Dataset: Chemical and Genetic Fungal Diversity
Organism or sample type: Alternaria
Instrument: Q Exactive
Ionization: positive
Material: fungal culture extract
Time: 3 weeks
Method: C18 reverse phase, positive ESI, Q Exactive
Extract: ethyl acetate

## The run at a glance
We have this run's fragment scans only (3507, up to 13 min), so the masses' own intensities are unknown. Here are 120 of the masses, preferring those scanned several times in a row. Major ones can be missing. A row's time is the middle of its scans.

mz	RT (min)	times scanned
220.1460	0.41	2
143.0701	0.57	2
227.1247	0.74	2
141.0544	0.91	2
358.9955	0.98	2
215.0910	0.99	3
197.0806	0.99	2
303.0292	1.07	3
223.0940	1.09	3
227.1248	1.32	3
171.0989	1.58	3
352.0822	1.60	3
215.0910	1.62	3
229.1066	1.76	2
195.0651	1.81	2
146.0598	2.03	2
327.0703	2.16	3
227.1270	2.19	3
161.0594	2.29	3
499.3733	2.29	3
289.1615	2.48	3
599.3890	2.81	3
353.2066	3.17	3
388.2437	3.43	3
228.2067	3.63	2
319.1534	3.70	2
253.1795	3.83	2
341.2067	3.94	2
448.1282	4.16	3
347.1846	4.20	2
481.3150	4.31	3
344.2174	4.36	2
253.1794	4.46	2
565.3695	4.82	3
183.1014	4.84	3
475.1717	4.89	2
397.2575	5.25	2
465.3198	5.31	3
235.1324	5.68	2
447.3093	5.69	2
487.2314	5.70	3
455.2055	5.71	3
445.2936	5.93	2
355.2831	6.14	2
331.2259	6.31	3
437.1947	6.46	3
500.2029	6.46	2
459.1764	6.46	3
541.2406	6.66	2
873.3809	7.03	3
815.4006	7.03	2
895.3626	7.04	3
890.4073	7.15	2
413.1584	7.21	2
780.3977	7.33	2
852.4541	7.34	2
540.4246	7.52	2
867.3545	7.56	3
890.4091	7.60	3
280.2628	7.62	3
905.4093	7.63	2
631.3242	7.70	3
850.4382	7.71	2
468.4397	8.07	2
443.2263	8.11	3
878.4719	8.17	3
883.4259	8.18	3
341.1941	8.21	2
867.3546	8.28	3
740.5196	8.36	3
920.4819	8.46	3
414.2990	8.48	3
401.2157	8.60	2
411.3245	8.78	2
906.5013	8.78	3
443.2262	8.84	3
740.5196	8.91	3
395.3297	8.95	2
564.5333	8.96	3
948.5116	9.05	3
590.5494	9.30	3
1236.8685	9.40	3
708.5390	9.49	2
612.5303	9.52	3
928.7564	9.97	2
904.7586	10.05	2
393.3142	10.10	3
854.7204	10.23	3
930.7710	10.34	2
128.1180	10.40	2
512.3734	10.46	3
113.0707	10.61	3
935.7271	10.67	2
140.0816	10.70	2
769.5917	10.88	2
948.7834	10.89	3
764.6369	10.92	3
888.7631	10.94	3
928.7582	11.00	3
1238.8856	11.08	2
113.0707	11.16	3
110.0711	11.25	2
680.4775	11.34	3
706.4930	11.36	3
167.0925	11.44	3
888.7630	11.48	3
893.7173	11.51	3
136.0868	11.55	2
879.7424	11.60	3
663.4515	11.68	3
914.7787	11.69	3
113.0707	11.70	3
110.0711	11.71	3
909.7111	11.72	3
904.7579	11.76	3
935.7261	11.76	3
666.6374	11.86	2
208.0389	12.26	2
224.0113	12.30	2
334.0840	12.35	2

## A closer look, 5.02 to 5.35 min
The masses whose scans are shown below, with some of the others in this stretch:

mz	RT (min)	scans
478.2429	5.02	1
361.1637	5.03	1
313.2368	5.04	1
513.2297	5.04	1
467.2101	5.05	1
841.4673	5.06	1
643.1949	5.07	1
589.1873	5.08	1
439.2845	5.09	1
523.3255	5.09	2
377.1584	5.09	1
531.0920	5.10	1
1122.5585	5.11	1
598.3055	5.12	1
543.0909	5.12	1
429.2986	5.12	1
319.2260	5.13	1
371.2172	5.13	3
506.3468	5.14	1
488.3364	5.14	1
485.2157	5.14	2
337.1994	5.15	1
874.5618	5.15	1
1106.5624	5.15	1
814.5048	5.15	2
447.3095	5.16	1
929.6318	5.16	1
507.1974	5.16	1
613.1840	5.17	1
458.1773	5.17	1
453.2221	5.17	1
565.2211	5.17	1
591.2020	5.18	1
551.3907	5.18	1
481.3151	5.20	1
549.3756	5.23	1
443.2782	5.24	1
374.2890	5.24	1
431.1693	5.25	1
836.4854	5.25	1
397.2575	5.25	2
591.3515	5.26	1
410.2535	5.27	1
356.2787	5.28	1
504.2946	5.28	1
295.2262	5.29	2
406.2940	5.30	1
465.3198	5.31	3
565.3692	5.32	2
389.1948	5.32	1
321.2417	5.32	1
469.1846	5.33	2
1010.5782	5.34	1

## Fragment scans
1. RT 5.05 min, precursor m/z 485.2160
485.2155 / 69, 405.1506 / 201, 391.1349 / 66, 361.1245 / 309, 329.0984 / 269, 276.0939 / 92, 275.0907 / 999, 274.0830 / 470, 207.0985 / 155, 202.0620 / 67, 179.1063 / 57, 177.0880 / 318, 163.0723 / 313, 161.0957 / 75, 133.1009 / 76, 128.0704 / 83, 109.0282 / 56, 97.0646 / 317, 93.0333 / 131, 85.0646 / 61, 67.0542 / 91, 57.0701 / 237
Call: C27H33O8+; most likely C27H32O8 as [M+H]+. No structure assigned. A better scan would help confirm this.
Peak assignments: 485.2155 precursor; 275.0907 C15H15O5+; 274.0830 C15H14O5+•; 179.1063 C11H15O2+; 161.0957 C11H13O+; 133.1009 C10H13+; 109.0282 C6H5O2+; 97.0646 C6H9O+; 93.0333 C6H5O+; 85.0646 C5H9O+; 67.0542 C5H7+; 57.0701 C4H9+

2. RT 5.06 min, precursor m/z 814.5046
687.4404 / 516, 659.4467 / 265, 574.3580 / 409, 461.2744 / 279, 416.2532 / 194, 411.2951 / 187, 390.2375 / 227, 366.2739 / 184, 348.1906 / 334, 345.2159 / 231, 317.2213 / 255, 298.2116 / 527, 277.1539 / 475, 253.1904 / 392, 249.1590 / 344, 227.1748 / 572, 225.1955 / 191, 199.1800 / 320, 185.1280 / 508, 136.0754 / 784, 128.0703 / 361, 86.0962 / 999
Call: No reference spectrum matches. No formula scored well. By mass alone: 136.0754 C8H10NO+, 128.0703 C6H10NO2+, 86.0962 C5H12N+. Commonly read as 136.0754 (tyrosine immonium), 86.0962 (leucine or isoleucine immonium), though other structures fit.

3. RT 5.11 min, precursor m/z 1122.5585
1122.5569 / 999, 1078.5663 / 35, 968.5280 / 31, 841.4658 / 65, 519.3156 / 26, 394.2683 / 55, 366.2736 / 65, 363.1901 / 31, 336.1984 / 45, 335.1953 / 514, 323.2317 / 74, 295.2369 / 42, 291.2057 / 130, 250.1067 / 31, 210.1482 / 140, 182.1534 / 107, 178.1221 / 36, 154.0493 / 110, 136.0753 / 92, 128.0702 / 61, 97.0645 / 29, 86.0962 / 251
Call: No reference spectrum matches. No formula scored well. By mass alone: 154.0493 C7H8NO3+, 136.0753 C8H10NO+, 128.0702 C6H10NO2+, 97.0645 C6H9O+, 86.0962 C5H12N+. Commonly read as 136.0753 (tyrosine immonium), 86.0962 (leucine or isoleucine immonium), though other structures fit.

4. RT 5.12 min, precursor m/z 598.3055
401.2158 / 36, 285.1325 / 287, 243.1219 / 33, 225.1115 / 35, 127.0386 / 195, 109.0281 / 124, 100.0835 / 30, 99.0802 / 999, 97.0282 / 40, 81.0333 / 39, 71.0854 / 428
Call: C26H48NO14+; most likely C26H44O14 as [M+NH4]+. No structure assigned. Likely class: Saccharolipids.
Peak assignments: 285.1325 C14H21O6+; 127.0386 C6H7O3+; 109.0281 C6H5O2+; 99.0802 C6H11O+; 97.0282 C5H5O2+; 71.0854 C5H11+

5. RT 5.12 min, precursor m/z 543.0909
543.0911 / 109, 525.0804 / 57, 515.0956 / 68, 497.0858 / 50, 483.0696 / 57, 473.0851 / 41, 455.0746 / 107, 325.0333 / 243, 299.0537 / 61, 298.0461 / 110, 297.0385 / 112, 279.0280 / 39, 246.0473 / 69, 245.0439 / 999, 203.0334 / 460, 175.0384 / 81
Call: C29H19O11+; most likely C29H18O11 as [M+H]+. No structure assigned.
Peak assignments: 543.0911 precursor; 525.0804 C29H17O10+; 515.0956 C28H19O10+; 497.0858 C28H17O9+; 483.0696 C27H15O9+; 473.0851 C26H17O9+; 455.0746 C26H15O8+; 325.0333 C17H9O7+; 299.0537 C16H11O6+; 298.0461 C16H10O6+•; 297.0385 C16H9O6+; 245.0439 C13H9O5+; 203.0334 C11H7O4+; 175.0384 C10H7O3+

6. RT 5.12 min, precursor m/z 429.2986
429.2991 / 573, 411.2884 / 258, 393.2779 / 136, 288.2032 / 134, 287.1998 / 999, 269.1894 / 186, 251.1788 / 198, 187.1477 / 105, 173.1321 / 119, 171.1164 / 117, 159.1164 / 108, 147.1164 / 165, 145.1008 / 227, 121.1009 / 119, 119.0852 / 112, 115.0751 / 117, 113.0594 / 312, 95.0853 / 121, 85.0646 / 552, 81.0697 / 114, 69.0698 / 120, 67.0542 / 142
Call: The ion is C27H41O4+.
Peak assignments: 429.2991 precursor; 411.2884 C27H39O3+; 393.2779 C27H37O2+; 287.1998 C19H27O2+; 269.1894 C19H25O+; 251.1788 C19H23+; 187.1477 C14H19+; 173.1321 C13H17+; 171.1164 C13H15+; 159.1164 C12H15+; 147.1164 C11H15+; 145.1008 C11H13+; 121.1009 C9H13+; 119.0852 C9H11+; 115.0751 C6H11O2+; 113.0594 C6H9O2+; 95.0853 C7H11+; 85.0646 C5H9O+; 81.0697 C6H9+; 69.0698 C5H9+; 67.0542 C5H7+

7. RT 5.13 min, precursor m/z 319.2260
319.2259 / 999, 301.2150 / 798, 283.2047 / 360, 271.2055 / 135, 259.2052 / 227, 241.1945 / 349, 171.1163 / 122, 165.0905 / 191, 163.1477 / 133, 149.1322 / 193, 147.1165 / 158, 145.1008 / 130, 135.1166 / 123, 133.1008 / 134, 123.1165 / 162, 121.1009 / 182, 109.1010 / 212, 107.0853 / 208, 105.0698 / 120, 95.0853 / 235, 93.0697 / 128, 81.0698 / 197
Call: The ion is C20H31O3+.
Peak assignments: 319.2259 precursor; 301.2150 C20H29O2+; 283.2047 C20H27O+; 271.2055 C19H27O+; 259.2052 C18H27O+; 241.1945 C18H25+; 171.1163 C13H15+; 165.0905 C10H13O2+; 163.1477 C12H19+; 149.1322 C11H17+; 147.1165 C11H15+; 145.1008 C11H13+; 135.1166 C10H15+; 133.1008 C10H13+; 123.1165 C9H15+; 121.1009 C9H13+; 109.1010 C8H13+; 107.0853 C8H11+; 105.0698 C8H9+; 95.0853 C7H11+; 93.0697 C7H9+; 81.0698 C6H9+

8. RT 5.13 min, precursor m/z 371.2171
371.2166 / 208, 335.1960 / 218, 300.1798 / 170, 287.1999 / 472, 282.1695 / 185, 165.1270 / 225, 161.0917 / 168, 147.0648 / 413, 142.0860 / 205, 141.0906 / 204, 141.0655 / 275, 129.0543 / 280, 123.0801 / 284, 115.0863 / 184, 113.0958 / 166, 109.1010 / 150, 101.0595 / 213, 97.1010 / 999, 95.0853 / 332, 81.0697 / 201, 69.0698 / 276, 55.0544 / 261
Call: Best ion formula, uncertain: C21H32NaO4+. Another ion of the same compound would help confirm this.
Peak assignments: 371.2166 precursor; 287.1999 C19H27O2+; 165.1270 C11H17O+; 147.0648 C6H11O4+; 141.0906 C8H13O2+; 129.0543 C6H9O3+; 123.0801 C8H11O+; 113.0958 C7H13O+; 109.1010 C8H13+; 101.0595 C5H9O2+; 97.1010 C7H13+; 95.0853 C7H11+; 81.0697 C6H9+; 69.0698 C5H9+; 55.0544 C4H7+

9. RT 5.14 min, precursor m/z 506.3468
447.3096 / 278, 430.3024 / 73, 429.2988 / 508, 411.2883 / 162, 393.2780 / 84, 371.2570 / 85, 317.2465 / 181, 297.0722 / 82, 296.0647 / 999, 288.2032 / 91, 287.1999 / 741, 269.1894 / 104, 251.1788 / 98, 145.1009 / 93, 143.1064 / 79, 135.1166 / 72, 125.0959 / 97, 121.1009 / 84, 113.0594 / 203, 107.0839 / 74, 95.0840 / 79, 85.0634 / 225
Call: C29H48NO6+; most likely C29H44O6 as [M+NH4]+. No structure assigned.
Peak assignments: 447.3096 C27H43O5+; 429.2988 C27H41O4+; 411.2883 C27H39O3+; 393.2780 C27H37O2+; 371.2570 C24H35O3+; 317.2465 C21H33O2+; 287.1999 C19H27O2+; 269.1894 C19H25O+; 251.1788 C19H23+; 145.1009 C11H13+; 143.1064 C8H15O2+; 135.1166 C10H15+; 125.0959 C8H13O+; 121.1009 C9H13+; 113.0594 C6H9O2+
Structure candidates for C29H44O6 [M+NH4]+, most likely first: CC(=O)OC1CC(C)COC12OC1CC3C4CC(=O)C5CC(O)CCC5(C)C4CCC3(C)C1C2C 0.16; none of these 0.84

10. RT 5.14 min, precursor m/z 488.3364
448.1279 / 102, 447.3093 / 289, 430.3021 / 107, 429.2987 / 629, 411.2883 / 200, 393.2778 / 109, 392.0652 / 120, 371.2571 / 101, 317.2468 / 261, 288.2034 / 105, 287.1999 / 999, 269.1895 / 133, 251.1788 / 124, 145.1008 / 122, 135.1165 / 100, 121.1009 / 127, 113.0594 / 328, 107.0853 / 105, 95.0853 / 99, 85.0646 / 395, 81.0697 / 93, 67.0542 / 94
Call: The ion is C29H46NO5+. Another ion of the same compound would help confirm this.
Peak assignments: 447.3093 C27H43O5+; 429.2987 C27H41O4+; 411.2883 C27H39O3+; 393.2778 C27H37O2+; 371.2571 C24H35O3+; 317.2468 C21H33O2+; 287.1999 C19H27O2+; 269.1895 C19H25O+; 251.1788 C19H23+; 145.1008 C11H13+; 135.1165 C10H15+; 121.1009 C9H13+; 113.0594 C6H9O2+; 107.0853 C8H11+; 95.0853 C7H11+; 85.0646 C5H9O+; 81.0697 C6H9+; 67.0542 C5H7+

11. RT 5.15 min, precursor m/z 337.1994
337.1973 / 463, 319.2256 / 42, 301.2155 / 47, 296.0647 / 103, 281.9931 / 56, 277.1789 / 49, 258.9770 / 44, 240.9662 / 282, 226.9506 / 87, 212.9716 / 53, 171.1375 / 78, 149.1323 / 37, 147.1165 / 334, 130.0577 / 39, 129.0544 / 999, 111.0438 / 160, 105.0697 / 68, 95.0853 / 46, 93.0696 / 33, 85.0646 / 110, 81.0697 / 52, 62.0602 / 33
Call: Best ion formula, uncertain: C19H29O5+.
Peak assignments: 337.1973 precursor; 277.1789 C17H25O3+; 171.1375 C10H19O2+; 147.1165 C11H15+; 129.0544 C6H9O3+; 111.0438 C6H7O2+; 105.0697 C8H9+; 95.0853 C7H11+; 85.0646 C5H9O+; 81.0697 C6H9+

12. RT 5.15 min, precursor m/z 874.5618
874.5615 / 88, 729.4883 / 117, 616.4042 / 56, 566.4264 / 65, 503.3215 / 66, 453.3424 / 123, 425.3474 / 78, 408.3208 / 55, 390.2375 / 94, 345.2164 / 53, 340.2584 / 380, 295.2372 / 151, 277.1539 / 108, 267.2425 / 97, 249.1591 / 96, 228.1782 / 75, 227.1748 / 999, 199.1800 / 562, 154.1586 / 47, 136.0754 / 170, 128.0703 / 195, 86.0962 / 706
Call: Best ion formula, uncertain: C45H76N7O10+.
Peak assignments: 874.5615 precursor; 729.4883 C39H65N6O7+; 425.3474 C23H45N4O3+; 408.3208 C23H42N3O3+; 390.2375 C21H32N3O4+; 345.2164 C20H29N2O3+; 340.2584 C18H34N3O3+; 295.2372 C17H31N2O2+; 277.1539 C15H21N2O3+; 267.2425 C16H31N2O+; 249.1591 C14H21N2O2+; 227.1748 C12H23N2O2+; 199.1800 C11H23N2O+; 154.1586 C10H20N+; 136.0754 C8H10NO+; 128.0703 C6H10NO2+; 86.0962 C5H12N+

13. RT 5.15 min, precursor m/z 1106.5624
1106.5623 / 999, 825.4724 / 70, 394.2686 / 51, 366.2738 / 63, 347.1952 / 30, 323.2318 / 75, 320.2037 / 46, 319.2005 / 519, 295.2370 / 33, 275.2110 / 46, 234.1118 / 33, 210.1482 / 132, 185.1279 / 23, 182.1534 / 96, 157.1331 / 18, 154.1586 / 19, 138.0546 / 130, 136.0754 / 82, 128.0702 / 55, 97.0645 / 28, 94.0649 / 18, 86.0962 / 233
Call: Best ion formula, uncertain: C56H80N7O16+.
Peak assignments: 1106.5623 precursor; 394.2686 C21H36N3O4+; 366.2738 C20H36N3O3+; 347.1952 C19H27N2O4+; 323.2318 C18H31N2O3+; 319.2005 C18H27N2O3+; 295.2370 C17H31N2O2+; 275.2110 C17H27N2O+; 234.1118 C13H16NO3+; 210.1482 C12H20NO2+; 185.1279 C9H17N2O2+; 182.1534 C11H20NO+; 138.0546 C7H8NO2+; 136.0754 C8H10NO+; 128.0702 C6H10NO2+; 97.0645 C6H9O+; 86.0962 C5H12N+

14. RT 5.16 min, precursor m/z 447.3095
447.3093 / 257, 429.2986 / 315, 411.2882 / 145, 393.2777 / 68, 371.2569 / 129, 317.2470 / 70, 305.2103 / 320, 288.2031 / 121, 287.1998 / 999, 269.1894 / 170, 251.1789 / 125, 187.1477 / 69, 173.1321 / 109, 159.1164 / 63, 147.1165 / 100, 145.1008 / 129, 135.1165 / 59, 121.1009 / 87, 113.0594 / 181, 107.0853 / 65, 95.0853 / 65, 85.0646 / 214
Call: The ion is C27H43O5+.
Peak assignments: 447.3093 precursor; 429.2986 C27H41O4+; 411.2882 C27H39O3+; 393.2777 C27H37O2+; 371.2569 C24H35O3+; 317.2470 C21H33O2+; 305.2103 C19H29O3+; 287.1998 C19H27O2+; 269.1894 C19H25O+; 187.1477 C14H19+; 173.1321 C13H17+; 159.1164 C12H15+; 147.1165 C11H15+; 145.1008 C11H13+; 135.1165 C10H15+; 121.1009 C9H13+; 113.0594 C6H9O2+; 107.0853 C8H11+; 95.0853 C7H11+; 85.0646 C5H9O+

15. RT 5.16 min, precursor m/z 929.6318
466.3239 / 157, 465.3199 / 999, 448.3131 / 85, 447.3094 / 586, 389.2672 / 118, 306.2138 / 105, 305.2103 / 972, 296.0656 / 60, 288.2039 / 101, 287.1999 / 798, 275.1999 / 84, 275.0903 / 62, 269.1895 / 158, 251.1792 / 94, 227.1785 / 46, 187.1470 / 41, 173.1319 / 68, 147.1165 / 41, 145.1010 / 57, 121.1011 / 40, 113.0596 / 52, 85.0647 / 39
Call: The ion is C54H89O12+.
Peak assignments: 465.3199 C27H45O6+; 447.3094 C27H43O5+; 389.2672 C24H37O4+; 305.2103 C19H29O3+; 287.1999 C19H27O2+; 275.1999 C18H27O2+; 275.0903 C15H15O5+; 269.1895 C19H25O+; 251.1792 C19H23+; 227.1785 C17H23+; 187.1470 C14H19+; 173.1319 C13H17+; 147.1165 C11H15+; 145.1010 C11H13+; 121.1011 C9H13+; 113.0596 C6H9O2+

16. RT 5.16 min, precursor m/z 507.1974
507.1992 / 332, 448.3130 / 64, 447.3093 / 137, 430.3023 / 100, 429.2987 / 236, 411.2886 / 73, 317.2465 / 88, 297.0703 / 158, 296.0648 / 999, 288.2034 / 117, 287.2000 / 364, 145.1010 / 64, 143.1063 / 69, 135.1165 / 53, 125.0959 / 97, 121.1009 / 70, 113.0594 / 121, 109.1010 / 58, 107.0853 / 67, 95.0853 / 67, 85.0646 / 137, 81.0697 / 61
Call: Elutes with scan 1, and the two masses fit one molecule, C27H32O8, as [M+H]+ there and [M+Na]+ here. That would make the ion C27H32NaO8+.
Peak assignments: 507.1992 precursor; 296.0648 C15H13NaO5+•; 287.2000 C19H27O2+; 145.1010 C11H13+; 143.1063 C8H15O2+; 135.1165 C10H15+; 125.0959 C8H13O+; 121.1009 C9H13+; 113.0594 C6H9O2+; 109.1010 C8H13+; 107.0853 C8H11+; 95.0853 C7H11+; 85.0646 C5H9O+; 81.0697 C6H9+

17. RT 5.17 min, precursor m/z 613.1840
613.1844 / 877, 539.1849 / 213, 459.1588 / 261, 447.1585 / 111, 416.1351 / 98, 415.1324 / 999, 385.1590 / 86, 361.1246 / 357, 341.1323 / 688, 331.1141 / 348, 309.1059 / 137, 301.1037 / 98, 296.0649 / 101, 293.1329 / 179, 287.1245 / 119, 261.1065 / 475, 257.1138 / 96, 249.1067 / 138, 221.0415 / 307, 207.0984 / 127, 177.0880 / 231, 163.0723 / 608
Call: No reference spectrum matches. No formula scored well. Neutral losses: C2H2O3 to 539.1849.

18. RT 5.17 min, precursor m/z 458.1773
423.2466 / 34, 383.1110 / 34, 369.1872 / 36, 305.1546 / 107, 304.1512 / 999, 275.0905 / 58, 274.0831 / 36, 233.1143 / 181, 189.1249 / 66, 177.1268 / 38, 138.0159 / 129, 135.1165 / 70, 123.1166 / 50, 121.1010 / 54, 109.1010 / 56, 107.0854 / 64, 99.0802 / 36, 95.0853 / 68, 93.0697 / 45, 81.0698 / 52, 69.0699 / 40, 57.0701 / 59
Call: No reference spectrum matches. Ranked ion formulas (unconfirmed): C22H29NNaO8+ 0.20. By mass alone: 135.1165 C10H15+, 121.1010 C9H13+, 109.1010 C8H13+, 107.0854 C8H11+, 95.0853 C7H11+, 81.0698 C6H9+, 57.0701 C4H9+.

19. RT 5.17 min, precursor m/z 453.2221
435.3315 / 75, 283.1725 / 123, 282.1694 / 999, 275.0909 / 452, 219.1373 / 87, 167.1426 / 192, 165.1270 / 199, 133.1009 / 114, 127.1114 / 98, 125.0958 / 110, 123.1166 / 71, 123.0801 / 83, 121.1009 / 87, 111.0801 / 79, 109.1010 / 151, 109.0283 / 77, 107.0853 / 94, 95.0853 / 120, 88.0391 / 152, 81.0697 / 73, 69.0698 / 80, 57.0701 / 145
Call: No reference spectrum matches. Ranked ion formulas (unconfirmed): C22H33N2O8+ 0.70. Under C22H33N2O8+: fragment formulas: 282.1694 C15H24NO4+, 275.0909 C15H15O5+, 219.1373 C14H19O2+, 167.1426 C11H19O+, 165.1270 C11H17O+, 133.1009 C10H13+, 127.1114 C8H15O+, 125.0958 C8H13O+, 123.1166 C9H15+, 123.0801 C8H11O+, 121.1009 C9H13+, 111.0801 C7H11O+, 109.1010 C8H13+, 109.0283 C6H5O2+, 107.0853 C8H11+, 95.0853 C7H11+, 88.0391 C3H6NO2+, 81.0697 C6H9+, 69.0698 C5H9+, 57.0701 C4H9+.

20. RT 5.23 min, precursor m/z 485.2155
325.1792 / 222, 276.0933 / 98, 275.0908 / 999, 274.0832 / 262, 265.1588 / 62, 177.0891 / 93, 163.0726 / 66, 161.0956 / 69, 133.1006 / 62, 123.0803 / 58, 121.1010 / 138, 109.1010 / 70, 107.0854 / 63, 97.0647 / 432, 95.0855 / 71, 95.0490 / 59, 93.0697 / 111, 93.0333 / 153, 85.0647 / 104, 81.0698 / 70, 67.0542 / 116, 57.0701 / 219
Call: C27H33O8+; most likely C27H32O8 as [M+H]+. No structure assigned.
Peak assignments: 325.1792 C21H25O3+; 275.0908 C15H15O5+; 274.0832 C15H14O5+•; 265.1588 C19H21O+; 161.0956 C11H13O+; 133.1006 C10H13+; 123.0803 C8H11O+; 121.1010 C9H13+; 109.1010 C8H13+; 107.0854 C8H11+; 97.0647 C6H9O+; 95.0855 C7H11+; 95.0490 C6H7O+; 93.0697 C7H9+; 93.0333 C6H5O+; 85.0647 C5H9O+; 81.0698 C6H9+; 67.0542 C5H7+; 57.0701 C4H9+

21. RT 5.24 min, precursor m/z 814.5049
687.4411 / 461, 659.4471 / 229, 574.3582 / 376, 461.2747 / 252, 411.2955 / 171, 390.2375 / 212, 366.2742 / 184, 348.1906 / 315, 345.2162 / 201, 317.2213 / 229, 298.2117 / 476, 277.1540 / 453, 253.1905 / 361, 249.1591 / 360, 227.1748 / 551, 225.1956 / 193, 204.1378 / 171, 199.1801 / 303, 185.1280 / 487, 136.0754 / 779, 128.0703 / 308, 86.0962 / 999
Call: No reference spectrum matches. No formula scored well. By mass alone: 136.0754 C8H10NO+, 128.0703 C6H10NO2+, 86.0962 C5H12N+. Commonly read as 136.0754 (tyrosine immonium), 86.0962 (leucine or isoleucine immonium), though other structures fit.

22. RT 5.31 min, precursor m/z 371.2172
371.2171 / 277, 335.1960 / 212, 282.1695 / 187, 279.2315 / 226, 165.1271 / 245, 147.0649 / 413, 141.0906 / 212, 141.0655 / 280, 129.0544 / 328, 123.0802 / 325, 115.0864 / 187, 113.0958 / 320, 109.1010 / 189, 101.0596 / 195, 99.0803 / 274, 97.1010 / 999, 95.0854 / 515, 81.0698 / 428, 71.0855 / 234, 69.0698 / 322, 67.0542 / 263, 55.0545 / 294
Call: Best ion formula, uncertain: C21H32NaO4+. A better scan would help confirm this.
Peak assignments: 371.2171 precursor; 279.2315 C18H31O2+; 165.1271 C11H17O+; 147.0649 C6H11O4+; 141.0906 C8H13O2+; 129.0544 C6H9O3+; 123.0802 C8H11O+; 113.0958 C7H13O+; 109.1010 C8H13+; 101.0596 C5H9O2+; 99.0803 C6H11O+; 97.1010 C7H13+; 95.0854 C7H11+; 81.0698 C6H9+; 71.0855 C5H11+; 69.0698 C5H9+; 67.0542 C5H7+; 55.0545 C4H7+

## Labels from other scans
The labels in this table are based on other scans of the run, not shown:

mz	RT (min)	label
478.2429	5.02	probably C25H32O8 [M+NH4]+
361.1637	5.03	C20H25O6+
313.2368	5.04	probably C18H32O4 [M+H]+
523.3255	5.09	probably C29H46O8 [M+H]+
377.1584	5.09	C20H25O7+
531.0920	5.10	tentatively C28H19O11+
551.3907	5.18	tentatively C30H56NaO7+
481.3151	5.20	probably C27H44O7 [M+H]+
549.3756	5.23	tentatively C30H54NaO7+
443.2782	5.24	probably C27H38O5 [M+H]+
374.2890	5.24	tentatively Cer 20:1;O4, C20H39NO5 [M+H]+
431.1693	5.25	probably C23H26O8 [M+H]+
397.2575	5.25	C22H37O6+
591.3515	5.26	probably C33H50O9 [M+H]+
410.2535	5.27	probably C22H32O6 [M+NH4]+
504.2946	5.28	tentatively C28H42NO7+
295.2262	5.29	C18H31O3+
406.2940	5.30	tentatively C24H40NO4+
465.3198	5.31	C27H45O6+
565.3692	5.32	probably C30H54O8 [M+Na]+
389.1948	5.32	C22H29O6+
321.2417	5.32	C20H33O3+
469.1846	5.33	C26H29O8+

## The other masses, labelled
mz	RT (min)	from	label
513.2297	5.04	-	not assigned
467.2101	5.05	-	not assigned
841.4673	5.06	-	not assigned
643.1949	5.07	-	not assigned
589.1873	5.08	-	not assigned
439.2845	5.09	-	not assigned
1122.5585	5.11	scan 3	not assigned
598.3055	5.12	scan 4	probably C26H44O14 [M+NH4]+
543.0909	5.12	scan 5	probably C29H18O11 [M+H]+
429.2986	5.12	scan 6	C27H41O4+
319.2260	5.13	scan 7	C20H31O3+
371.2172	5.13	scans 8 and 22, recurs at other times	tentatively C21H32NaO4+ (perhaps background, or a peak's tail)
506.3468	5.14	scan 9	probably C29H44O6 [M+NH4]+
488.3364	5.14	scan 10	probably C29H46NO5+
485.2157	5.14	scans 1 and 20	probably C27H32O8 [M+H]+
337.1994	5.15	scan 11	tentatively C19H29O5+
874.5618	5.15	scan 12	tentatively C45H76N7O10+
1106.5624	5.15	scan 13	tentatively C56H80N7O16+
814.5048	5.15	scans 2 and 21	not assigned
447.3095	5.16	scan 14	C27H43O5+
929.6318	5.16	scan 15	C54H89O12+
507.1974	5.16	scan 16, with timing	probably [M+Na]+ of the molecule that gives 485.2157 (C27H32O8)
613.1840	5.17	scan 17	not assigned
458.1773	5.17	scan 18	not assigned
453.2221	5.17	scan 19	not assigned
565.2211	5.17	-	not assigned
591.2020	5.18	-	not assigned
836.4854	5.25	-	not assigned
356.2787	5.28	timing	probably [M+H-H2O]+ of the molecule that gives 374.2890 (tentatively Cer 20:1;O4)
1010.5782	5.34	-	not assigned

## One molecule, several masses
- At 5.14 min, 2 masses probably come from one molecule, C27H32O8: 485.2157 [M+H]+ and 507.1974 [M+Na]+.
- At 5.24 min, 2 masses probably come from one molecule, tentatively Cer 20:1;O4 (C20H39NO5): 374.2890 [M+H]+ and 356.2787 [M+H-H2O]+.